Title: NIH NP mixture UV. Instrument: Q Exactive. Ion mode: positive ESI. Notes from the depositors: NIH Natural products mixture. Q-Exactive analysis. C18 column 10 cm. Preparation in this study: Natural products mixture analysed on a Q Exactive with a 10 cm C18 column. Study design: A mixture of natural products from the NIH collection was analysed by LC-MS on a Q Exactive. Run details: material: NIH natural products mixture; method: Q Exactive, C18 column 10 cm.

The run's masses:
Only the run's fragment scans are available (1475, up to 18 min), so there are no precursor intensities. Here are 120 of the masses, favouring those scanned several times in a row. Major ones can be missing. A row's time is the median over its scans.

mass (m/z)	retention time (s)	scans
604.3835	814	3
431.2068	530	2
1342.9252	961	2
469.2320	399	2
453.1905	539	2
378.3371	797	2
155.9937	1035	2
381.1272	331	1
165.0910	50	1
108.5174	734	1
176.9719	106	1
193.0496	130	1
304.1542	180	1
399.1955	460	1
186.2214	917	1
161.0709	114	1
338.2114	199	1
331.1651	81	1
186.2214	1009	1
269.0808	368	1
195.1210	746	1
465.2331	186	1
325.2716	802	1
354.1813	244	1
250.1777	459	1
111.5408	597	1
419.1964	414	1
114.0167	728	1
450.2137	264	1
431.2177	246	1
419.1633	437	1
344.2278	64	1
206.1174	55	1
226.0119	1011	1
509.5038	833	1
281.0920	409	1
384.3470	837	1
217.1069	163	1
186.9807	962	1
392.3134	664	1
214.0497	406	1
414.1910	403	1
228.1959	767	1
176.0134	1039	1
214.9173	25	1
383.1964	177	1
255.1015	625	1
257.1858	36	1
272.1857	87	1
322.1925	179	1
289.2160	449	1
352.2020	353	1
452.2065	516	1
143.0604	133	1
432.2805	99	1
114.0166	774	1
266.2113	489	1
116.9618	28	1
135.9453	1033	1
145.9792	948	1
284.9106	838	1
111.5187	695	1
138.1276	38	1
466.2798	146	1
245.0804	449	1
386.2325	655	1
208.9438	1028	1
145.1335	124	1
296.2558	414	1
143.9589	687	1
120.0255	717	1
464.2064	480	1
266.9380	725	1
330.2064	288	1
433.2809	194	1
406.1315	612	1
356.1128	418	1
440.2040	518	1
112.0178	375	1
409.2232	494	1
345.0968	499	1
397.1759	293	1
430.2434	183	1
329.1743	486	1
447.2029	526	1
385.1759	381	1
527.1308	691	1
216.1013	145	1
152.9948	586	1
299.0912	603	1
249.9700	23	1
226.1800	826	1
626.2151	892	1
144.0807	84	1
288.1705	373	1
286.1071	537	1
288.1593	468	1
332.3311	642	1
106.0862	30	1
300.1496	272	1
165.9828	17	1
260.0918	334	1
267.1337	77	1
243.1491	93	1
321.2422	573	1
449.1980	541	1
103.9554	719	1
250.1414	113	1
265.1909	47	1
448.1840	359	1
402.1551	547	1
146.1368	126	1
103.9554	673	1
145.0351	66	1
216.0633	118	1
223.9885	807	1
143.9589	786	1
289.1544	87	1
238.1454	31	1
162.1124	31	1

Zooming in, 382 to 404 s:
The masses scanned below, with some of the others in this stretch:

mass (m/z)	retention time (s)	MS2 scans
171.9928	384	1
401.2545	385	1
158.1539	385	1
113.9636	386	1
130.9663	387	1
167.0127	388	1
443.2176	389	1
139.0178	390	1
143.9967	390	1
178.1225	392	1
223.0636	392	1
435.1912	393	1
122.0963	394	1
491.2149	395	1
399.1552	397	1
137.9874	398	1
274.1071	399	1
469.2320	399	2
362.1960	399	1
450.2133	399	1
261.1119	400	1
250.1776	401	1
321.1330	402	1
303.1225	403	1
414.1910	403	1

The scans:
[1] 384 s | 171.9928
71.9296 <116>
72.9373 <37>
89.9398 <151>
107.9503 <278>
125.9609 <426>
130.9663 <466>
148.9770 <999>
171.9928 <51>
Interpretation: Reads as inorganic or metal-containing ion. (p = 0.80)

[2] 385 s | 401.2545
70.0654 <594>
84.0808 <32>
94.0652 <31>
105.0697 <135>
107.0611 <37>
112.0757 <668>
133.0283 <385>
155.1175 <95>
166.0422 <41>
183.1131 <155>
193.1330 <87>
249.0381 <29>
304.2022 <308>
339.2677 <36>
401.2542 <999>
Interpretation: Tentative formulas, best first: C22H33N4O3+, score 0.72. Top candidate: [M+H]+ of C22H32N4O3. Assuming C22H33N4O3+: assigned product ions: 304.2022 C17H26N3O2+, 193.1330 C11H17N2O+, 183.1131 C9H15N2O2+, 155.1175 C8H15N2O+, 133.0283 C8H5O2+, 112.0757 C6H10NO+, 107.0611 C6H7N2+, 105.0697 C8H9+, 94.0652 C6H8N+, 84.0808 C5H10N+, 70.0654 C4H8N+. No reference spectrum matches.

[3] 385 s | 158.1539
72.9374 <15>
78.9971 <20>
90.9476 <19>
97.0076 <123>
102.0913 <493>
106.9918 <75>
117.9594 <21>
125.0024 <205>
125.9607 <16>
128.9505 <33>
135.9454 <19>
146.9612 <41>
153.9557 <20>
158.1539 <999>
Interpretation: Composition C9H20NO+; not identified further. (p = 1.00).
Fragment ions:
  158.1539 C9H20NO+ (precursor)
  102.0913 C5H12NO+ (loss of C4H8)

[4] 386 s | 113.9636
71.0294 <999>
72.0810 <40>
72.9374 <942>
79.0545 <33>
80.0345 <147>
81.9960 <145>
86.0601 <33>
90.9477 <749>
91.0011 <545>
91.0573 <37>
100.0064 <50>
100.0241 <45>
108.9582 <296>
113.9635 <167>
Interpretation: Reads as iron adduct ion (FeC2H4NO+). (p = 0.97)

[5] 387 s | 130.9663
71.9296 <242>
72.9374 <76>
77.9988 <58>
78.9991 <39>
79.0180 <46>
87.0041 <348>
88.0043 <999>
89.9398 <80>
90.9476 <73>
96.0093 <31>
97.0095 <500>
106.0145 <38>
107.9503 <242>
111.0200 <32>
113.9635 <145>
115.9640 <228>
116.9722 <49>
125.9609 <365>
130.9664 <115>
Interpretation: Reads as iron adduct ion (FeC2H5NO2+). (p = 0.97)

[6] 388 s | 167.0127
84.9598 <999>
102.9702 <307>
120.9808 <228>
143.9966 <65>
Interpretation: Reads as inorganic or metal-containing ion. (p = 0.80)

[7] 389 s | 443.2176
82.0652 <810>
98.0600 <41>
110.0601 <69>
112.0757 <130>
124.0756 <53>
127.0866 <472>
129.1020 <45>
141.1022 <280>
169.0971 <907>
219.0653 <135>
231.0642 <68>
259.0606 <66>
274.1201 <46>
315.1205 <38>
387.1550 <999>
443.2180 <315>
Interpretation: C24H30N2O6, [M+H]+: Cc1c(C)c2c(OCC(=O)N3CCC(C(N)=O)CC3)cc3c(c2oc1=O)CCC(C)(C)O3 or an isomer (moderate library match). Class: Coumarins and derivatives.
Fragment ions:
  443.2180 C24H31N2O6+ (precursor)
  387.1550 C20H23N2O6+ (loss of C4H8)
  259.0606 C14H11O5+ (loss of C10H20N2O)
  231.0642 C13H11O4+
  219.0653 C12H11O4+
  169.0971 C8H13N2O2+
  141.1022 C7H13N2O+
  129.1020 C6H13N2O+
  127.0866 C6H11N2O+
  124.0756 C7H10NO+
  112.0757 C6H10NO+
  110.0601 C6H8NO+
  98.0600 C5H8NO+

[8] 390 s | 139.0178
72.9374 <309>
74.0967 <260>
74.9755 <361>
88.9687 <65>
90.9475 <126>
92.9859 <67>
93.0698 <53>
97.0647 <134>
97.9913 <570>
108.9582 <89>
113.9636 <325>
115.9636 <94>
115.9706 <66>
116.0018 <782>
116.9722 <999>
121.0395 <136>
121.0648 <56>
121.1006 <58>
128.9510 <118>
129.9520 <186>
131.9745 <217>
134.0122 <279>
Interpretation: Reads as inorganic or metal-containing ion. (p = 0.80)

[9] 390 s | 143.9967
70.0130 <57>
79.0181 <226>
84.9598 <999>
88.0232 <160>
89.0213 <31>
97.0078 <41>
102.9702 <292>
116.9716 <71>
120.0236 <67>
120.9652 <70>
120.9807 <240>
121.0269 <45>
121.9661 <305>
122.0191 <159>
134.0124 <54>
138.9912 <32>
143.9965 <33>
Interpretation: Reads as inorganic or metal-containing ion. (p = 0.80)

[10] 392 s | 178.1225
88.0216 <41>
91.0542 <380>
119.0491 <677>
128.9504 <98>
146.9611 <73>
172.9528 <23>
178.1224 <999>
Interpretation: Composition C11H16NO+; not identified further. (p = 1.00).
Fragment ions:
  178.1224 C11H16NO+ (precursor)
  119.0491 C8H7O+ (loss of C3H9N)
  91.0542 C7H7+ (loss of C4H9NO)

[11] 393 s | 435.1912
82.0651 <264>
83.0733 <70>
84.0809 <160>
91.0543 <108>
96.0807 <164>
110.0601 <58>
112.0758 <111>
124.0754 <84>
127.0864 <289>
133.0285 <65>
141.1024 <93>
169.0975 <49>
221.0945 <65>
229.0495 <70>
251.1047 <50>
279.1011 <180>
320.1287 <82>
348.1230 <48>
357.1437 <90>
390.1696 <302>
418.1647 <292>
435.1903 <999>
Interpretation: Composition C25H27N2O5+; not identified further. (p = 1.00). Class: Coumarins and derivatives.
Fragment ions:
  435.1903 C25H27N2O5+ (precursor)
  418.1647 C25H24NO5+ (loss of NH3)
  390.1696 C24H24NO4+ (loss of CH3NO)
  357.1437 C19H21N2O5+ (loss of C6H6)
  348.1230 C21H18NO4+ (loss of C4H9NO)
  320.1287 C20H18NO3+ (loss of C5H9NO2)
  279.1011 C18H15O3+ (loss of C7H12N2O2)
  229.0495 C13H9O4+
  169.0975 C8H13N2O2+
  141.1024 C7H13N2O+
  133.0285 C8H5O2+
  127.0864 C6H11N2O+
  124.0754 C7H10NO+
  112.0758 C6H10NO+
  110.0601 C6H8NO+
  96.0807 C6H10N+
  91.0543 C7H7+
  84.0809 C5H10N+
  82.0651 C5H8N+

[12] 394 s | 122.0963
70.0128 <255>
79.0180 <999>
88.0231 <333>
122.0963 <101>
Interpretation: Ion formula probably C8H12N+. The call may need more than this one scan. Some main peaks are unassigned, so the spectrum may be mixed.

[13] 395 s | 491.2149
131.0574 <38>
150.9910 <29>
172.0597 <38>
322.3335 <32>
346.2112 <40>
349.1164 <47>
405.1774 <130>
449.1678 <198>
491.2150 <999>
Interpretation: Ion formula probably C26H32N2NaO6+. (p = 0.50).
Fragment ions:
  491.2150 C26H32N2NaO6+ (precursor)
  449.1678 C23H26N2NaO6+ (loss of C3H6)
  405.1774 C22H26N2NaO4+ (loss of C4H6O2)
  349.1164 C18H18N2NaO4+ (loss of C8H14O2)
  172.0597 C7H10NO4+
  131.0574 C6H8N2Na+

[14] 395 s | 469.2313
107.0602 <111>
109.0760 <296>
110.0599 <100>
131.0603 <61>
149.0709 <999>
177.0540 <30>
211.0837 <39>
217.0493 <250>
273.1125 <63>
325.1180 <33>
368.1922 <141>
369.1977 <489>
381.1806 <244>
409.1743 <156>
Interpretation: No confident formula. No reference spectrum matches.

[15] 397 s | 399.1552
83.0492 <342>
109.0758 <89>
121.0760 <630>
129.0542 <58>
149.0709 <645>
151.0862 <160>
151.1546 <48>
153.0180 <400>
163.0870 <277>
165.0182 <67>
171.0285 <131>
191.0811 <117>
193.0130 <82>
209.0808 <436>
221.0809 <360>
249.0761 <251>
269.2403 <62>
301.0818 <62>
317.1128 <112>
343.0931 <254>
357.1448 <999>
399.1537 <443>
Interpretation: [M+H]+ of C21H22N2O6; a weak lead is CC(=O)Nc1cccc(NC(=O)COc2cc(O)c3c(c2)OC(C)(C)CC3=O)c1 or something close to it. (p = 0.52). Class: Benzopyrans.
Candidates for C21H22N2O6 [M+H]+, with the chance of each:
  35% CC(=O)Nc1cccc(NC(=O)COc2cc(O)c3c(c2)OC(C)(C)CC3=O)c1
  26% CC(=O)Nc1ccc(NC(=O)COc2cc(O)c3c(c2)OC(C)(C)CC3=O)cc1
  39% none of these
Fragment ions:
  399.1537 C21H23N2O6+ (precursor)
  357.1448 C19H21N2O5+ (loss of C2H2O)
  343.0931 C17H15N2O6+ (loss of C4H8)
  317.1128 C16H17N2O5+ (loss of C5H6O)
  301.0818 C15H13N2O5+ (loss of C6H10O)
  249.0761 C13H13O5+ (loss of C8H10N2O)
  221.0809 C12H13O4+ (loss of C9H10N2O2)
  209.0808 C11H13O4+ (loss of C10H10N2O2)
  193.0130 C9H5O5+
  191.0811 C10H11N2O2+
  171.0285 C7H7O5+
  165.0182 C8H5O4+
  163.0870 C9H11N2O+
  153.0180 C7H5O4+
  151.0862 C8H11N2O+
  149.0709 C8H9N2O+
  129.0542 C6H9O3+
  121.0760 C7H9N2+
  109.0758 C6H9N2+
  83.0492 C5H7O+

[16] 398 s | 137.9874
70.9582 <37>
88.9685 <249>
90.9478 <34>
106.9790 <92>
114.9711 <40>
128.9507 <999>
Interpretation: Reads as inorganic or metal-containing ion. (p = 0.80)

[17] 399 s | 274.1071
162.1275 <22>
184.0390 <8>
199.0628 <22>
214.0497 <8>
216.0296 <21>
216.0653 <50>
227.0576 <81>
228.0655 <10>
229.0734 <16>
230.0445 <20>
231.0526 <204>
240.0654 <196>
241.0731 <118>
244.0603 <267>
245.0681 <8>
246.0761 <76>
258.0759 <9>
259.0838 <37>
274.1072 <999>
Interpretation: Tentative: 4-ethoxy-7,8-dimethoxyfuro[2,3-b]quinoline (C15H15NO4, [M+H]+), CCOc1c2ccoc2nc2c(OC)c(OC)ccc12, or a close isomer.
Fragment ions:
  274.1072 C15H16NO4+ (precursor)
  259.0838 C14H13NO4+•
  258.0759 C14H12NO4+ (loss of CH4)
  246.0761 C13H12NO4+ (loss of C2H4)
  244.0603 C13H10NO4+ (loss of C2H6)
  241.0731 C14H11NO3+•
  240.0654 C14H10NO3+
  231.0526 C12H9NO4+•
  230.0445 C12H8NO4+ (loss of C3H8)
  228.0655 C13H10NO3+ (loss of C2H6O)
  227.0576 C13H9NO3+•
  216.0653 C12H10NO3+ (loss of C3H6O)
  216.0296 C11H6NO4+ (loss of C4H10)
  214.0497 C12H8NO3+ (loss of C3H8O)
  184.0390 C11H6NO2+ (loss of C4H10O2)

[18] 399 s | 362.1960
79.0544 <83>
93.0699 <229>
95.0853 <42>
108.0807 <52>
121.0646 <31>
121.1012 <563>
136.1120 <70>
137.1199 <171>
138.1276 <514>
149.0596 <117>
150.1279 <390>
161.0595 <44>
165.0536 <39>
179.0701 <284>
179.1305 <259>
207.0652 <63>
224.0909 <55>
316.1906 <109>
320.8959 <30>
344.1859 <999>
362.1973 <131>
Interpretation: Likely formula C20H27NO5 ([M+H]+, ion C20H28NO5+). (p = 0.99).
Candidates for C20H27NO5 [M+H]+, with the chance of each:
  14% COc1cc(C(C)=O)ccc1OCC(=O)N1CCC2(O)CCCCC2C1 (in silico)
  86% none of these
Fragment ions:
  362.1973 C20H28NO5+ (precursor)
  344.1859 C20H26NO4+ (loss of H2O)
  316.1906 C19H26NO3+ (loss of CH2O2)
  224.0909 C11H14NO4+ (loss of C9H14O)
  207.0652 C11H11O4+ (loss of C9H17NO)
  179.1305 C11H17NO+•
  179.0701 C10H11O3+ (loss of C10H17NO2)
  161.0595 C10H9O2+
  150.1279 C10H16N+
  149.0596 C9H9O2+
  138.1276 C9H16N+
  136.1120 C9H14N+
  121.1012 C9H13+
  108.0807 C7H10N+
  95.0853 C7H11+
  93.0699 C7H9+
  79.0544 C6H7+

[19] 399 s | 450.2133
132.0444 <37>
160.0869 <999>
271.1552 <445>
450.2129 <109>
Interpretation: [M+H]+ of C24H27N5O4; a weak lead is CC(C)CC(NC(=O)N1CCn2c1nc1ccccc12)C(=O)NC(C(=O)O)c1ccccc1 or something close to it. (p = 0.65). Class: Carboxylic acids and derivatives.
Fragment ions:
  450.2129 C24H28N5O4+ (precursor)
  271.1552 C15H19N4O+ (loss of C9H9NO3)
  160.0869 C9H10N3+

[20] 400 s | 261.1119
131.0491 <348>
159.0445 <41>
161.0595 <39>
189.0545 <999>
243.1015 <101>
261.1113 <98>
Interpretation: Composition C15H17O4+; not identified further. (p = 1.00). Class: Coumarins and derivatives.
Fragment ions:
  261.1113 C15H17O4+ (precursor)
  243.1015 C15H15O3+ (loss of H2O)
  189.0545 C11H9O3+ (loss of C4H8O)
  159.0445 C10H7O2+ (loss of C5H10O2)
  131.0491 C9H7O+ (loss of C6H10O3)

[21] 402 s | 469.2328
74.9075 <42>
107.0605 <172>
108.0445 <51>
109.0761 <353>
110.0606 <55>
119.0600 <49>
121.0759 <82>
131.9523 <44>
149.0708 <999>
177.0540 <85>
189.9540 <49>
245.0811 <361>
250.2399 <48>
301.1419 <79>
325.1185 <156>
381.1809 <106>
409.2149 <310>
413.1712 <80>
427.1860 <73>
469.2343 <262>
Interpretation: No confident formula. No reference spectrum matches.

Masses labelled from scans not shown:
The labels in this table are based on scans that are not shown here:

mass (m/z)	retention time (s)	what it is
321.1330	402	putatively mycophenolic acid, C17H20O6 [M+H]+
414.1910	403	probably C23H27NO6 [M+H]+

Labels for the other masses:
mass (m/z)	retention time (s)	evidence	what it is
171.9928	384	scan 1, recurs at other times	probably an inorganic or metal-containing ion (perhaps background, or a peak's tail)
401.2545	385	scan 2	unassigned
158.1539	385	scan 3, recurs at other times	C9H20NO+ (perhaps background, or a peak's tail)
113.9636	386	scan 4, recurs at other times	probably an iron adduct ion (perhaps background, or a peak's tail)
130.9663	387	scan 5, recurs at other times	probably an iron adduct ion (perhaps background, or a peak's tail)
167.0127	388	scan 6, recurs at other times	probably an inorganic or metal-containing ion (perhaps background, or a peak's tail)
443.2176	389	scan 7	tentatively Cc1c(C)c2c(OCC(=O)N3CCC(C(N)=O)CC3)cc3c(c2oc1=O)CCC(C)(C)O3 or an isomer, C24H30N2O6 [M+H]+
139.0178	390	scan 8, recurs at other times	probably an inorganic or metal-containing ion (perhaps background, or a peak's tail)
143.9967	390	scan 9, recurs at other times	probably an inorganic or metal-containing ion (perhaps background, or a peak's tail)
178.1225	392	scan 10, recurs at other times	C11H16NO+ (perhaps background, or a peak's tail)
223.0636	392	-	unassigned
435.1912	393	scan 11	C25H27N2O5+
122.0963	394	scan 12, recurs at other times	tentatively C8H12N+ (the spectrum may be mixed) (perhaps background, or a peak's tail)
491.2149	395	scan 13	tentatively C26H32N2NaO6+
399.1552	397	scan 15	tentatively CC(=O)Nc1cccc(NC(=O)COc2cc(O)c3c(c2)OC(C)(C)CC3=O)c1 or an isomer, C21H22N2O6 [M+H]+
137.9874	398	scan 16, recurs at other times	probably an inorganic or metal-containing ion (perhaps background, or a peak's tail)
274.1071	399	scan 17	tentatively 4-ethoxy-7,8-dimethoxyfuro[2,3-b]quinoline or an isomer, C15H15NO4 [M+H]+
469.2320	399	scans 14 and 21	unassigned
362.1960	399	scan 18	probably C20H27NO5 [M+H]+
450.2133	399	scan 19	tentatively CC(C)CC(NC(=O)N1CCn2c1nc1ccccc12)C(=O)NC(C(=O)O)c1ccccc1 or an isomer, C24H27N5O4 [M+H]+
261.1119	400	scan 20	C15H17O4+
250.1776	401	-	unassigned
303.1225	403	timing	probably [M+H-H2O]+ of the molecule that gives 321.1330 (putatively mycophenolic acid)

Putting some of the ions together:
- At 402 s, 2 masses probably come from one molecule, putatively mycophenolic acid (C17H20O6): 321.1330 [M+H]+ and 303.1225 [M+H-H2O]+.